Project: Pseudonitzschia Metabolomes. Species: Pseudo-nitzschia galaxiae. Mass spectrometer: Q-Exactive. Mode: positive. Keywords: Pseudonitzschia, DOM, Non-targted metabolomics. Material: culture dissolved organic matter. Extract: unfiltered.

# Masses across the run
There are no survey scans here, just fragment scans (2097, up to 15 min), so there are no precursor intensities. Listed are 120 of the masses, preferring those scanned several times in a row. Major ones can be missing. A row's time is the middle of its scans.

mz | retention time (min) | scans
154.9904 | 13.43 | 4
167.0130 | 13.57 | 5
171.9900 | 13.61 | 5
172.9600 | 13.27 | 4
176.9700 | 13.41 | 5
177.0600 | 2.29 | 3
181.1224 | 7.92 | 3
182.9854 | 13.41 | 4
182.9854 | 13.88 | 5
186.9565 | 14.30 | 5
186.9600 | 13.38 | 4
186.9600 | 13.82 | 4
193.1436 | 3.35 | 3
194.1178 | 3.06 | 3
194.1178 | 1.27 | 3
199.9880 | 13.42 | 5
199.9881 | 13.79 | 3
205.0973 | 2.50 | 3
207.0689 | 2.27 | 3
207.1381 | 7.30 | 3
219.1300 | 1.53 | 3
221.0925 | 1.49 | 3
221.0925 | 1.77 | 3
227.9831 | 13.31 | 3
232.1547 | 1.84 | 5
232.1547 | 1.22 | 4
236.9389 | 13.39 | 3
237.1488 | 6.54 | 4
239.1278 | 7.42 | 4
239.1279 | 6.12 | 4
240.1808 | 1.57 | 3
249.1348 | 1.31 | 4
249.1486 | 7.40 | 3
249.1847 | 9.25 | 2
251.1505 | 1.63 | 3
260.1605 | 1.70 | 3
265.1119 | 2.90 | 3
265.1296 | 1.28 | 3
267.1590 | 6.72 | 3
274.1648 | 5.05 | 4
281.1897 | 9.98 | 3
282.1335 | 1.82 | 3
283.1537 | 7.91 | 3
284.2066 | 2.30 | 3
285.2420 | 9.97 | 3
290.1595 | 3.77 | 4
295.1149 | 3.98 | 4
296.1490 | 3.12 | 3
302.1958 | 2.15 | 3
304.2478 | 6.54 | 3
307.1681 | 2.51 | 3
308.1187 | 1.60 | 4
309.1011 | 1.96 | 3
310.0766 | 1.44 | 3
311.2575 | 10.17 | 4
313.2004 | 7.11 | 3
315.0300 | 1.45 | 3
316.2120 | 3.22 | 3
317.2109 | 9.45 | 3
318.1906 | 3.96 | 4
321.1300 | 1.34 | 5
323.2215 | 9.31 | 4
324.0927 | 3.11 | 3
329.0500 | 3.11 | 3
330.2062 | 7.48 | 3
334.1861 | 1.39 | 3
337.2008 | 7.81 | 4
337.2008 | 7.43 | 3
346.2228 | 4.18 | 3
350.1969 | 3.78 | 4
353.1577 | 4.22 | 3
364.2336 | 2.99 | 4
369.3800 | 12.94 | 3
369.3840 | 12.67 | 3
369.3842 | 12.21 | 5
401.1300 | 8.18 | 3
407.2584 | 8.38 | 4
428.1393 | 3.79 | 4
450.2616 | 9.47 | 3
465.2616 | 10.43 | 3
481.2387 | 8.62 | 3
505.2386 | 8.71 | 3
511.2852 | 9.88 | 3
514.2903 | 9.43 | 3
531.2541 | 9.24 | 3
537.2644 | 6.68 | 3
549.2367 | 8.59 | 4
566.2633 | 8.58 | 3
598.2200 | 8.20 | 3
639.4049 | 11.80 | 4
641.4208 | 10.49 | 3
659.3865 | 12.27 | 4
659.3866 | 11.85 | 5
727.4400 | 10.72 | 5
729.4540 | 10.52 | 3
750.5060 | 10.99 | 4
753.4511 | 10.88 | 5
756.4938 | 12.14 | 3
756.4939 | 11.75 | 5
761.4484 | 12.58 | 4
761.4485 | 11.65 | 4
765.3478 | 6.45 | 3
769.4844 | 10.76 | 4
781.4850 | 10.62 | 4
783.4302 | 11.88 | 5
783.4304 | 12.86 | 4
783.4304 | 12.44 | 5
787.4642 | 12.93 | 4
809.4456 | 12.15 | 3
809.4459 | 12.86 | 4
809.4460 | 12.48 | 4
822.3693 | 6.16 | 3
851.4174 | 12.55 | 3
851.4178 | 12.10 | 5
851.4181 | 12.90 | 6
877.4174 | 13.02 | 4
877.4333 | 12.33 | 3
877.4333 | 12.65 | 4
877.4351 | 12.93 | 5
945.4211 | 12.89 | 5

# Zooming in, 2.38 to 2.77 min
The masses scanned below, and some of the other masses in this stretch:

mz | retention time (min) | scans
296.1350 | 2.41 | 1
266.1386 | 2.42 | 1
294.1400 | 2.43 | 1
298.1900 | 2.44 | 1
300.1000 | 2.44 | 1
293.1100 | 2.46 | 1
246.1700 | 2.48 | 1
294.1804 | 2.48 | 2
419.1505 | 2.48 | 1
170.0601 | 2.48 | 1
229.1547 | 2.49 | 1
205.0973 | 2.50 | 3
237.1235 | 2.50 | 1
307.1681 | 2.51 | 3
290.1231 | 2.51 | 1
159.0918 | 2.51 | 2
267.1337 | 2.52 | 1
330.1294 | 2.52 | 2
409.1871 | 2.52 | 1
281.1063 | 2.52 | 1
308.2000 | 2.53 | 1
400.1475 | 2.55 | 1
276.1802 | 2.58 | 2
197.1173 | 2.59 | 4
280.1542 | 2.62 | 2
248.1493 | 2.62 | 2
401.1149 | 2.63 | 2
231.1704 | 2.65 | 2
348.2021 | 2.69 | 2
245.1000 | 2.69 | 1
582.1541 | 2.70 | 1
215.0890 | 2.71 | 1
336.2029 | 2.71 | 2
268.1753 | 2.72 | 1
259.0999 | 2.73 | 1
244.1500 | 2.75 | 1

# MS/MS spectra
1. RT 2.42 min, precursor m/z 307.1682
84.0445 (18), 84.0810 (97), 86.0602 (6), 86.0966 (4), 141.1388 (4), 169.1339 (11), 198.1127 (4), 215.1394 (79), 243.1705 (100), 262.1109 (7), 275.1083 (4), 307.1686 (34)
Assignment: Fragments with one fitting formula: 169.1339 C9H17N2O+, 86.0602 C4H8NO+, 84.0810 C5H10N+, 84.0445 C4H6NO+. Commonly read as 84.0810 (lysine or pipecolate immonium), 84.0445 (glutamate or glutamine fragment), though other structures fit. Candidate ion formulas, none certain: C13H27N2O4S+, score 0.45. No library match.

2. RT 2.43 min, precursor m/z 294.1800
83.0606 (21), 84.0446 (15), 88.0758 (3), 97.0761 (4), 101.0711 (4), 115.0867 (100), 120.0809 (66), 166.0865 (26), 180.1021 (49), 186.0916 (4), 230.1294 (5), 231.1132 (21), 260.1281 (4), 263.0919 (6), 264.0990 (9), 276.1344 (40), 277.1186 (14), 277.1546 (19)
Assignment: Neutral losses: NH3 to 277.1546. Fragments with one fitting formula: 166.0865 C9H12NO2+, 120.0809 C8H10N+, 115.0867 C5H11N2O+, 84.0446 C4H6NO+, 83.0606 C4H7N2+. Commonly read as 120.0809 (phenylalanine immonium), though other structures fit. No formula scored well. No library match.

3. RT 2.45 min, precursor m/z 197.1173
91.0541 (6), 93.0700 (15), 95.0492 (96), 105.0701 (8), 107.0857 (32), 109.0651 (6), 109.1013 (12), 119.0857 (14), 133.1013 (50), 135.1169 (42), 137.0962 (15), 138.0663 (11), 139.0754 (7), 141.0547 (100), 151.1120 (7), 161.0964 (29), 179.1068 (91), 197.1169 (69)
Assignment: C11H17O3+; most likely C11H16O3 as [M+H]+. No structure assigned.
Annotated peaks:
- 91.0541 C7H7+
- 93.0700 C7H9+
- 95.0492 C6H7O+
- 105.0701 C8H9+ (C3H8O3 lost)
- 107.0857 C8H11+ (C3H6O3 lost)
- 109.0651 C7H9O+ (C4H8O2 lost)
- 109.1013 C8H13+ (C3H4O3 lost)
- 119.0857 C9H11+ (C2H6O3 lost)
- 133.1013 C10H13+ (CH2O2 + H2O lost)
- 135.1169 C10H15+ (CH2O3 lost)
- 137.0962 C9H13O+ (C2H4O2 lost)
- 139.0754 C8H11O2+ (C3H6O lost)
- 141.0547 C7H9O3+ (C4H8 lost)
- 151.1120 C10H15O+ (CH2O2 lost)
- 161.0964 C11H13O+ (2 H2O lost)
- 179.1068 C11H15O2+ (H2O lost)
- 197.1169 C11H17O3+ precursor
Ranked candidates for C11H16O3 [M+H]+:
- Loliolide, CC1(C)CC(O)CC2(C)OC(=O)C=C12: 18%
- none of these: 82%

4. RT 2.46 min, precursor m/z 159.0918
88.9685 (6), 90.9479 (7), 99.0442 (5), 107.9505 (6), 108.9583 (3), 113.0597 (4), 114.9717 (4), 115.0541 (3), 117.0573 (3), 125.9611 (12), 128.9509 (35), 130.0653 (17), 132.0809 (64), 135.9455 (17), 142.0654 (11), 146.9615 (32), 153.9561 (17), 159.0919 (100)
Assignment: Ion formula C10H11N2+; adduct and structure open.

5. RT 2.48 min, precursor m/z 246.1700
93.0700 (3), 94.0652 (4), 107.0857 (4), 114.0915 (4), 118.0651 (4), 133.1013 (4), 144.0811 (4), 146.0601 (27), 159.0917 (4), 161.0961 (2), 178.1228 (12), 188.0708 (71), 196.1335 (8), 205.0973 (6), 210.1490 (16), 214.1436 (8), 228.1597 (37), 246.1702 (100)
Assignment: Ion formula C12H24NO4+; adduct and structure open.

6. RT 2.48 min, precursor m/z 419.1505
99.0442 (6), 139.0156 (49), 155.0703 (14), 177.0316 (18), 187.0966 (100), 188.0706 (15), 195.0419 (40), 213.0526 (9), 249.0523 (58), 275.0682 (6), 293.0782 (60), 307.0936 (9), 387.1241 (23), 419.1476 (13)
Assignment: Neutral losses: CH4O to 387.1241. Fragments with one fitting formula: 155.0703 C8H11O3+, 99.0442 C5H7O2+. No formula scored well. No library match.

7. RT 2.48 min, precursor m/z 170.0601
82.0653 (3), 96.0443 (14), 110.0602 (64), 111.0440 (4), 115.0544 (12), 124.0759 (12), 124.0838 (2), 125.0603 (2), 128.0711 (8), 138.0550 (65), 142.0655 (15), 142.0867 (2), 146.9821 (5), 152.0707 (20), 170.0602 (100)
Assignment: Ion formula probably C11H8NO+.

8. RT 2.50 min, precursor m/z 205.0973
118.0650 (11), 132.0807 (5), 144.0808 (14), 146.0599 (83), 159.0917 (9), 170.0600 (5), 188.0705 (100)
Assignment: Neutral formula C11H12N2O2 ([M+H]+); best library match Tryptophan, SMILES NC(Cc1c[nH]c2ccccc12)C(=O)O. The isomer O=C(O)CNCc1c[nH]c2ccccc12 fits about as well. Belongs to Organoheterocyclic compounds > Indoles and derivatives.
Annotated peaks:
- 118.0650 C8H8N+ (C3H5NO2 lost)
- 132.0807 C9H10N+ (C2H3NO2 lost)
- 144.0808 C10H10N+ (CH3NO2 lost)
- 146.0599 C9H8NO+ (C2H5NO lost)
- 159.0917 C10H11N2+ (CH2O2 lost)
- 170.0600 C11H8NO+ (H2O + NH3 lost)
- 188.0705 C11H10NO2+ (NH3 lost)

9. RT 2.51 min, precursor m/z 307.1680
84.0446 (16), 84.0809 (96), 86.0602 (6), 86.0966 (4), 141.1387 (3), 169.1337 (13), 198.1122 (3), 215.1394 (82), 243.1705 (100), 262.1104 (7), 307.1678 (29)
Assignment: Fragments with one fitting formula: 169.1337 C9H17N2O+, 86.0602 C4H8NO+, 84.0809 C5H10N+, 84.0446 C4H6NO+. Commonly read as 84.0809 (lysine or pipecolate immonium), 84.0446 (glutamate or glutamine fragment), though other structures fit. Candidate ion formulas, none certain: C13H27N2O4S+, score 0.32. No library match.

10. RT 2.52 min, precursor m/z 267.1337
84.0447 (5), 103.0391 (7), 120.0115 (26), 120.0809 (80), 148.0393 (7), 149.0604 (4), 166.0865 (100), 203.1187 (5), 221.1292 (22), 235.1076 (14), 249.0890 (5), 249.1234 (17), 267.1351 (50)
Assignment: [M+H]+ of C13H18N2O4; probably H-Thr-Phe-OH, CC(O)C(N)C(=O)NC(Cc1ccccc1)C(=O)O or a near isomer. Likely class: Carboxylic acids and derivatives.
Annotated peaks:
- 84.0447 C4H6NO+
- 103.0391 C4H7O3+
- 120.0809 C8H10N+
- 148.0393 C8H6NO2+
- 149.0604 C9H9O2+
- 166.0865 C9H12NO2+
- 203.1187 C12H15N2O+ (CH2O2 + H2O lost)
- 221.1292 C12H17N2O2+ (CH2O2 lost)
- 235.1076 C12H15N2O3+ (CH4O lost)
- 249.1234 C13H17N2O3+ (H2O lost)
- 267.1351 C13H19N2O4+ precursor

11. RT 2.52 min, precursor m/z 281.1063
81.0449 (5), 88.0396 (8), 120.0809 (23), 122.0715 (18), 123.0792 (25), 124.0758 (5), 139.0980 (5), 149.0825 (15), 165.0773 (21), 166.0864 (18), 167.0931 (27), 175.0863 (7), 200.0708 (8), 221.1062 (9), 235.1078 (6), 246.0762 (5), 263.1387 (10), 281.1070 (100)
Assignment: Fragments with one fitting formula: 167.0931 C7H11N4O+, 149.0825 C7H9N4+, 139.0980 C6H11N4+, 124.0758 C7H10NO+, 122.0715 C6H8N3+, 120.0809 C8H10N+, 88.0396 C3H6NO2+, 81.0449 C4H5N2+. Commonly read as 120.0809 (phenylalanine immonium), though other structures fit. Candidate ion formulas, none certain: C12H17N4O2S+, score 0.09. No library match.

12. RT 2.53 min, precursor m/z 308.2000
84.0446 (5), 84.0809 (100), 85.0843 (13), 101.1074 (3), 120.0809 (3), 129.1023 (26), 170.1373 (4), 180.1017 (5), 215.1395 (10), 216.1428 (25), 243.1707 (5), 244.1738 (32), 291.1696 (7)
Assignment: C16H26N3O3+; most likely C16H25N3O3 as [M+H]+. No structure assigned.
Annotated peaks:
- 84.0446 C4H6NO+
- 84.0809 C5H10N+
- 129.1023 C6H13N2O+
- 180.1017 C10H14NO2+
- 215.1395 C10H19N2O3+ (C6H7N lost)
- 243.1707 C12H23N2O3+ (C4H3N lost)
- 291.1696 C16H23N2O3+ (NH3 lost)
Ranked candidates for C16H25N3O3 [M+H]+:
- COC(=O)C(Cc1ccccc1)NC(=O)C(N)CCCCN: 13%
- none of these: 87%

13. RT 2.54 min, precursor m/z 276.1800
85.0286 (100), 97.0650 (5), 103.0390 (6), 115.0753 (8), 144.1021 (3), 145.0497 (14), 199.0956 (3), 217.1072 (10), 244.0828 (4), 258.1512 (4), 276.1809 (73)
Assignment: CAR 6:0;O, C13H25NO5, [M+H]+; acylcarnitine by its class-specific fragments.
Annotated peaks:
- 85.0286 C4H5O2+
- 97.0650 C6H9O+
- 103.0390 C4H7O3+
- 115.0753 C6H11O2+
- 145.0497 C6H9O4+
- 217.1072 C10H17O5+ (C3H9N lost)
- 276.1809 C13H26NO5+ precursor

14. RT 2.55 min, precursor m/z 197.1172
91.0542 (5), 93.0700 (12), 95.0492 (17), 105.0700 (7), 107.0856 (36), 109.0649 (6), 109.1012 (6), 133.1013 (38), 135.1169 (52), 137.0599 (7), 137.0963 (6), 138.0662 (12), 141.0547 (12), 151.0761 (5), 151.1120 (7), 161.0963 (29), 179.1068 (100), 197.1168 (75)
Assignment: Level 2: Loliolide | C11H16O3 | [M+H]+ | CC1(C)CC(O)CC2(C)OC(=O)C=C12. Compound class: Organoheterocyclic compounds > Benzofurans.
Annotated peaks:
- 91.0542 C7H7+
- 93.0700 C7H9+
- 95.0492 C6H7O+
- 105.0700 C8H9+ (C3H8O3 lost)
- 107.0856 C8H11+ (C3H6O3 lost)
- 109.0649 C7H9O+ (C4H8O2 lost)
- 109.1012 C8H13+ (C3H4O3 lost)
- 133.1013 C10H13+ (CH2O2 + H2O lost)
- 135.1169 C10H15+ (CH2O3 lost)
- 137.0599 C8H9O2+ (C3H8O lost)
- 137.0963 C9H13O+ (C2H4O2 lost)
- 151.0761 C9H11O2+ (C2H6O lost)
- 151.1120 C10H15O+ (CH2O2 lost)
- 161.0963 C11H13O+ (2 H2O lost)
- 179.1068 C11H15O2+ (H2O lost)
- 197.1168 C11H17O3+ precursor

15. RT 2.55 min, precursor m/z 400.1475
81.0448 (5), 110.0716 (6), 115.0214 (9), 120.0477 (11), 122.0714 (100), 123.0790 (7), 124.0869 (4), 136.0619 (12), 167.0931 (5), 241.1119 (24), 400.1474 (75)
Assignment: Fragments with one fitting formula: 136.0619 C5H6N5+, 122.0714 C6H8N3+, 110.0716 C5H8N3+, 81.0448 C4H5N2+. No formula scored well. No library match.

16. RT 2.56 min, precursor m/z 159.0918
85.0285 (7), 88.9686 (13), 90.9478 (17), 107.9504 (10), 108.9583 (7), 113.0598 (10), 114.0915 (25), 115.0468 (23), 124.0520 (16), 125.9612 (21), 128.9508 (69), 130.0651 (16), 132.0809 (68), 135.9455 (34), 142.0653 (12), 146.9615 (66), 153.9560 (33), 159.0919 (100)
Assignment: Ion formula C10H11N2+; adduct and structure open. Some main peaks are unassigned, so the spectrum may be mixed.

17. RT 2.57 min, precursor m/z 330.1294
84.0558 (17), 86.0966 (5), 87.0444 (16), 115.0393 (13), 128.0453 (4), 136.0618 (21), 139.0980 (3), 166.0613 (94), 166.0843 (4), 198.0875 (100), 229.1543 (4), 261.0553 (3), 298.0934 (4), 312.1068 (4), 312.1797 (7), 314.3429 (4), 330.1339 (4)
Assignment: C13H20N3O7+; most likely C13H19N3O7 as [M+H]+. No structure assigned. Likely class: Pyrimidine nucleosides.
Annotated peaks:
- 84.0558 C3H6N3+
- 86.0966 C5H12N+
- 87.0444 C4H7O2+
- 115.0393 C5H7O3+
- 128.0453 C4H6N3O2+
- 166.0613 C7H8N3O2+
- 198.0875 C8H12N3O3+
Ranked candidates for C13H19N3O7 [M+H]+:
- COC(=O)CCC(=O)c1ncn(C2OC(CO)C(O)C2O)c1N (in silico): 12%
- none of these: 88%

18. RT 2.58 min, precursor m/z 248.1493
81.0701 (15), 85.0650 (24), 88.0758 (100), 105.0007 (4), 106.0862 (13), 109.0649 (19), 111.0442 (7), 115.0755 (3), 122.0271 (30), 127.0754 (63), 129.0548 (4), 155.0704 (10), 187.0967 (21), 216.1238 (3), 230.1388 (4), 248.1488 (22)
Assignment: C11H22NO5+; most likely C11H21NO5 as [M+H]+. No structure assigned.
Annotated peaks:
- 81.0701 C6H9+
- 85.0650 C5H9O+
- 88.0758 C4H10NO+
- 106.0862 C4H12NO2+
- 109.0649 C7H9O+
- 111.0442 C6H7O2+
- 127.0754 C7H11O2+
- 155.0704 C8H11O3+
- 187.0967 C9H15O4+ (C2H7NO lost)
- 248.1488 C11H22NO5+ precursor
Ranked candidates for C11H21NO5 [M+H]+:
- O=C(O)CCCCCC(=O)OCCNCCO (in silico): 19%
- 7-[bis(2-hydroxyethyl)amino]-7-oxoheptanoic acid, O=C(O)CCCCCC(=O)N(CCO)CCO: 7%
- none of these: 74%

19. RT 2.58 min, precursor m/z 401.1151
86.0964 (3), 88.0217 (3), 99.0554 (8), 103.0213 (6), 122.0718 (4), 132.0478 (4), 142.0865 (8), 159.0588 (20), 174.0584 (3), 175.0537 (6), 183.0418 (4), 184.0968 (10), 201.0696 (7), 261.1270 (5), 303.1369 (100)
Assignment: Likely S-acetylphosphopantotheine, CC(=O)SCCNC(=O)CCNC(=O)C(O)C(C)(C)COP(=O)(O)O (C13H25N2O8PS, [M+H]+). Likely class: Carboxylic acids and derivatives.
Annotated peaks:
- 99.0554 C4H7N2O+
- 103.0213 C4H7OS+ from *CCSC(C)=O
- 142.0865 C7H12NO2+
- 159.0588 C6H11N2OS+
- 175.0537 C6H11N2O2S+
- 184.0968 C9H14NO3+
- 201.0696 C8H13N2O2S+
- 261.1270 C11H21N2O3S+
- 303.1369 C13H23N2O4S+ from *CC(C)(C)C(O)C(=O)NCCC(=O)NCCSC(C)=O
Ranked candidates for C13H25N2O8PS [M+H]+:
- S-acetylphosphopantotheine, CC(=O)SCCNC(=O)CCNC(=O)C(O)C(C)(C)COP(=O)(O)O: 70%
- none of these: 30%

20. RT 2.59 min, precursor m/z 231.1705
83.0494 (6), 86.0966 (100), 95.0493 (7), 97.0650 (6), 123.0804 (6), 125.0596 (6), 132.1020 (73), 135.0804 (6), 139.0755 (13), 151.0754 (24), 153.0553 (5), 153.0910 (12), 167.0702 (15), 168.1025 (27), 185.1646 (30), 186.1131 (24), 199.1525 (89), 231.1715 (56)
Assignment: C11H23N2O3+; most likely C11H22N2O3 as [M+H]+. No structure assigned. Likely class: Carboxylic acids and derivatives.
Annotated peaks:
- 83.0494 C5H7O+
- 86.0966 C5H12N+
- 95.0493 C6H7O+
- 97.0650 C6H9O+
- 123.0804 C8H11O+
- 125.0596 C7H9O2+
- 132.1020 C6H14NO2+ (C5H9NO lost)
- 135.0804 C9H11O+
- 139.0755 C8H11O2+
- 153.0910 C9H13O2+
- 168.1025 C9H14NO2+
- 185.1646 C10H21N2O+ (CH2O2 lost)
- 186.1131 C9H16NO3+ (C2H7N lost)
- 231.1715 C11H23N2O3+ precursor

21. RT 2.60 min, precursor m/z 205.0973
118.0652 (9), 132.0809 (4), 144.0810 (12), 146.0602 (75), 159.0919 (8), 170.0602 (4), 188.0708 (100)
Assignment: Putatively Tryptophan (C11H12N2O2, [M+H]+): NC(Cc1c[nH]c2ccccc12)C(=O)O The spectrum does not separate it from O=C(O)CNCc1c[nH]c2ccccc12. (Organoheterocyclic compounds > Indoles and derivatives).
Annotated peaks:
- 118.0652 C8H8N+ (C3H5NO2 lost)
- 132.0809 C9H10N+ (C2H3NO2 lost)
- 144.0810 C10H10N+ (CH3NO2 lost)
- 146.0602 C9H8NO+ (C2H5NO lost)
- 159.0919 C10H11N2+ (CH2O2 lost)
- 170.0602 C11H8NO+ (H2O + NH3 lost)
- 188.0708 C11H10NO2+ (NH3 lost)

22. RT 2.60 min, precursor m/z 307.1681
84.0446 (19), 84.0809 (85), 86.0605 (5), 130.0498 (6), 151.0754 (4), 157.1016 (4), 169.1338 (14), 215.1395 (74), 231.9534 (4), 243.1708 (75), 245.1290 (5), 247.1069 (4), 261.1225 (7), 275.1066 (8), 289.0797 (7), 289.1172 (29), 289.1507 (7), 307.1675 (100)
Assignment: Fragments with one fitting formula: 169.1338 C9H17N2O+, 130.0498 C5H8NO3+, 86.0605 C4H8NO+, 84.0809 C5H10N+, 84.0446 C4H6NO+. Commonly read as 84.0809 (lysine or pipecolate immonium), 84.0446 (glutamate or glutamine fragment), though other structures fit. Candidate ion formulas, none certain: C13H27N2O4S+, score 0.21. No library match.

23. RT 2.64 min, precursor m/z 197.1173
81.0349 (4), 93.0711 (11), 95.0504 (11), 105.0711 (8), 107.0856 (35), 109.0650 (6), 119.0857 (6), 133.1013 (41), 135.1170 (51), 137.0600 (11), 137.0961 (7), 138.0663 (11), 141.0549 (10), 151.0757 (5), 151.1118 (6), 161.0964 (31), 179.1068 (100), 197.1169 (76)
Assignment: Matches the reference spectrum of Loliolide. Formula C11H16O3, ion [M+H]+, structure CC1(C)CC(O)CC2(C)OC(=O)C=C12. (Organoheterocyclic compounds > Benzofurans).
Annotated peaks:
- 107.0856 C8H11+ (C3H6O3 lost)
- 109.0650 C7H9O+ (C4H8O2 lost)
- 119.0857 C9H11+ (C2H6O3 lost)
- 133.1013 C10H13+ (CH2O2 + H2O lost)
- 135.1170 C10H15+ (CH2O3 lost)
- 137.0600 C8H9O2+ (C3H8O lost)
- 137.0961 C9H13O+ (C2H4O2 lost)
- 151.0757 C9H11O2+ (C2H6O lost)
- 151.1118 C10H15O+ (CH2O2 lost)
- 161.0964 C11H13O+ (2 H2O lost)
- 179.1068 C11H15O2+ (H2O lost)
- 197.1169 C11H17O3+ precursor

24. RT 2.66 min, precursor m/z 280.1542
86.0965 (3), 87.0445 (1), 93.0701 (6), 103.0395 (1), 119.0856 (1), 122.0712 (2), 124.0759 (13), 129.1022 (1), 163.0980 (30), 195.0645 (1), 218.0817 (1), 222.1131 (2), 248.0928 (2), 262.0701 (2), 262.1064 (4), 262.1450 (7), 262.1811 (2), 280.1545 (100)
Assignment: Ion formula probably C15H22NO4+. This scan alone may not settle the call.

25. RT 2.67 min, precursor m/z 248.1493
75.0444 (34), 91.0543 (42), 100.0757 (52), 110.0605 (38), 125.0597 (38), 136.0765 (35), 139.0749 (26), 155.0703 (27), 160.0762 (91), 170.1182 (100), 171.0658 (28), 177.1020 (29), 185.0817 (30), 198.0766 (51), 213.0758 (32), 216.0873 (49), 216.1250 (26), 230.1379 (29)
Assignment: Ion formula C11H22NO5+; adduct and structure open.
Annotated peaks:
- 75.0444 C3H7O2+
- 91.0543 C7H7+
- 100.0757 C5H10NO+
- 110.0605 C6H8NO+
- 125.0597 C7H9O2+
- 136.0765 C8H10NO+
- 139.0749 C8H11O2+
- 155.0703 C8H11O3+
- 160.0762 C10H10NO+
- 170.1182 C9H16NO2+ (C2H6O3 lost)
- 171.0658 C8H11O4+
- 185.0817 C9H13O4+
Ranked candidates for C11H21NO5 [M+H]+:
- CC(=O)NC1C(O)C(O)C(CO)OC1C(C)C: 10%
- COC1OC(C)C(N(C)C(C)=O)C(C)(O)C1O: 5%
- N-(2,3,5-trimethoxy-6-methyloxan-4-yl)acetamide, COC1OC(C)C(OC)C(NC(C)=O)C1OC: 5%
- none of these: 80%

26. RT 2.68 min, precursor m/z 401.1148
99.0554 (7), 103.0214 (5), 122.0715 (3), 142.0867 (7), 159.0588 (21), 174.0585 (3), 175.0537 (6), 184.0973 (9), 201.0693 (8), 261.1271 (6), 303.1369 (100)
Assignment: Tentatively S-acetylphosphopantotheine, CC(=O)SCCNC(=O)CCNC(=O)C(O)C(C)(C)COP(=O)(O)O (C13H25N2O8PS, [M+H]+). Likely class: Carboxylic acids and derivatives.
Annotated peaks:
- 99.0554 C4H7N2O+
- 103.0214 C4H7OS+
- 142.0867 C7H12NO2+
- 159.0588 C6H11N2OS+
- 175.0537 C6H11N2O2S+
- 184.0973 C9H14NO3+
- 201.0693 C8H13N2O2S+
- 261.1271 C11H21N2O3S+
- 303.1369 C13H23N2O4S+ (H3PO4 lost)
Ranked candidates for C13H25N2O8PS [M+H]+:
- S-acetylphosphopantotheine, CC(=O)SCCNC(=O)CCNC(=O)C(O)C(C)(C)COP(=O)(O)O: 69%
- none of these: 31%

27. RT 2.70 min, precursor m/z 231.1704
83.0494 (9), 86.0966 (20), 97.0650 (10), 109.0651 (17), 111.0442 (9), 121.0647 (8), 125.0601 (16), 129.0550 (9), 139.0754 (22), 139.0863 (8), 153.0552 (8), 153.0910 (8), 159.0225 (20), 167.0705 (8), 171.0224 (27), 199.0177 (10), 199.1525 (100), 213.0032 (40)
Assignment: Ion formula C11H23N2O3+; adduct and structure open. This scan alone may not settle the call.

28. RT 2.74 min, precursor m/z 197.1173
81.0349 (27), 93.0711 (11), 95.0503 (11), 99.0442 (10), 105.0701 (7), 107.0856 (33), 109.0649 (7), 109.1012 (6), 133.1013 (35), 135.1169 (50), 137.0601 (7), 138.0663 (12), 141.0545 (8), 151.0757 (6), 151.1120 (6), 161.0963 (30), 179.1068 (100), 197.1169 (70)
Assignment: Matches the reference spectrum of Loliolide. Formula C11H16O3, ion [M+H]+, structure C12=CC(=O)OC1(C)CC(O)CC2(C)C. Belongs to Organoheterocyclic compounds / Benzofurans.
Annotated peaks:
- 99.0442 C5H7O2+ (C6H10O lost)
- 105.0701 C8H9+ (C3H8O3 lost)
- 107.0856 C8H11+ (C3H6O3 lost)
- 109.0649 C7H9O+ (C4H8O2 lost)
- 109.1012 C8H13+ (C3H4O3 lost)
- 133.1013 C10H13+ (CH2O2 + H2O lost)
- 135.1169 C10H15+ (CH2O3 lost)
- 137.0601 C8H9O2+ (C3H8O lost)
- 151.0757 C9H11O2+ (C2H6O lost)
- 151.1120 C10H15O+ (CH2O2 lost)
- 161.0963 C11H13O+ (2 H2O lost)
- 179.1068 C11H15O2+ (H2O lost)
- 197.1169 C11H17O3+ precursor

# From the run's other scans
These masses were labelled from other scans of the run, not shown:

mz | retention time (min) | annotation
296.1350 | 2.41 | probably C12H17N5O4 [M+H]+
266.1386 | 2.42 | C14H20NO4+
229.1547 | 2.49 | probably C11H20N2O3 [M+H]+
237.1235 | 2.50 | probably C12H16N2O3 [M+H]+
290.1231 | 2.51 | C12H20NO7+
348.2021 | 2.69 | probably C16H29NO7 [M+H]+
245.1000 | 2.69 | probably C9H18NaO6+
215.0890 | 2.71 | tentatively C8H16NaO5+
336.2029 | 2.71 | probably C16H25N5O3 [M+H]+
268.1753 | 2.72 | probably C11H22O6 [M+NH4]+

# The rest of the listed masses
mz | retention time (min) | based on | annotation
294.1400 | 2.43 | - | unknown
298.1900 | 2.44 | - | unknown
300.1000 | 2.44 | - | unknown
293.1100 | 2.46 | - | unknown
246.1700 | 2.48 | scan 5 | probably C12H24NO4+
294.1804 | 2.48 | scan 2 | unknown
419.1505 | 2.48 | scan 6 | unknown
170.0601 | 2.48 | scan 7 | tentatively C11H8NO+
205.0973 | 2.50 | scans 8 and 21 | putatively Tryptophan or an isomer, C11H12N2O2 [M+H]+
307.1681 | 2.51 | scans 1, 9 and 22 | unknown
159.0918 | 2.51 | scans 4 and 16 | probably C10H11N2+
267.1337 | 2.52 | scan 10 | likely H-Thr-Phe-OH or an isomer, C13H18N2O4 [M+H]+
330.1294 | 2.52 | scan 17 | probably C13H19N3O7 [M+H]+
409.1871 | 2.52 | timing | probably [2M+H]+ of the molecule that gives 205.0973 (putatively Tryptophan or an isomer)
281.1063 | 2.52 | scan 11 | unknown
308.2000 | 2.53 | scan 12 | probably C16H25N3O3 [M+H]+
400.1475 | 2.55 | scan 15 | unknown
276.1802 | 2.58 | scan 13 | CAR 6:0;O, C13H25NO5 [M+H]+
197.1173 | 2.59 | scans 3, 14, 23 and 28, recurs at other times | putatively Loliolide, C11H16O3 [M+H]+ (perhaps background, or a peak's tail)
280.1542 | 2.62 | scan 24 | tentatively C15H22NO4+
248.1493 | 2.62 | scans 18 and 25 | probably C11H21NO5 [M+H]+
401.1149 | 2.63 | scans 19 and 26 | likely S-acetylphosphopantotheine, C13H25N2O8PS [M+H]+
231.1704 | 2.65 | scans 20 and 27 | probably C11H22N2O3 [M+H]+
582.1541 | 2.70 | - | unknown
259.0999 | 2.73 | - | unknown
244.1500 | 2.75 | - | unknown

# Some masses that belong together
- At 2.50 min, 2 masses probably come from one molecule, putatively Tryptophan or an isomer (C11H12N2O2): 205.0973 [M+H]+ and 409.1871 [2M+H]+.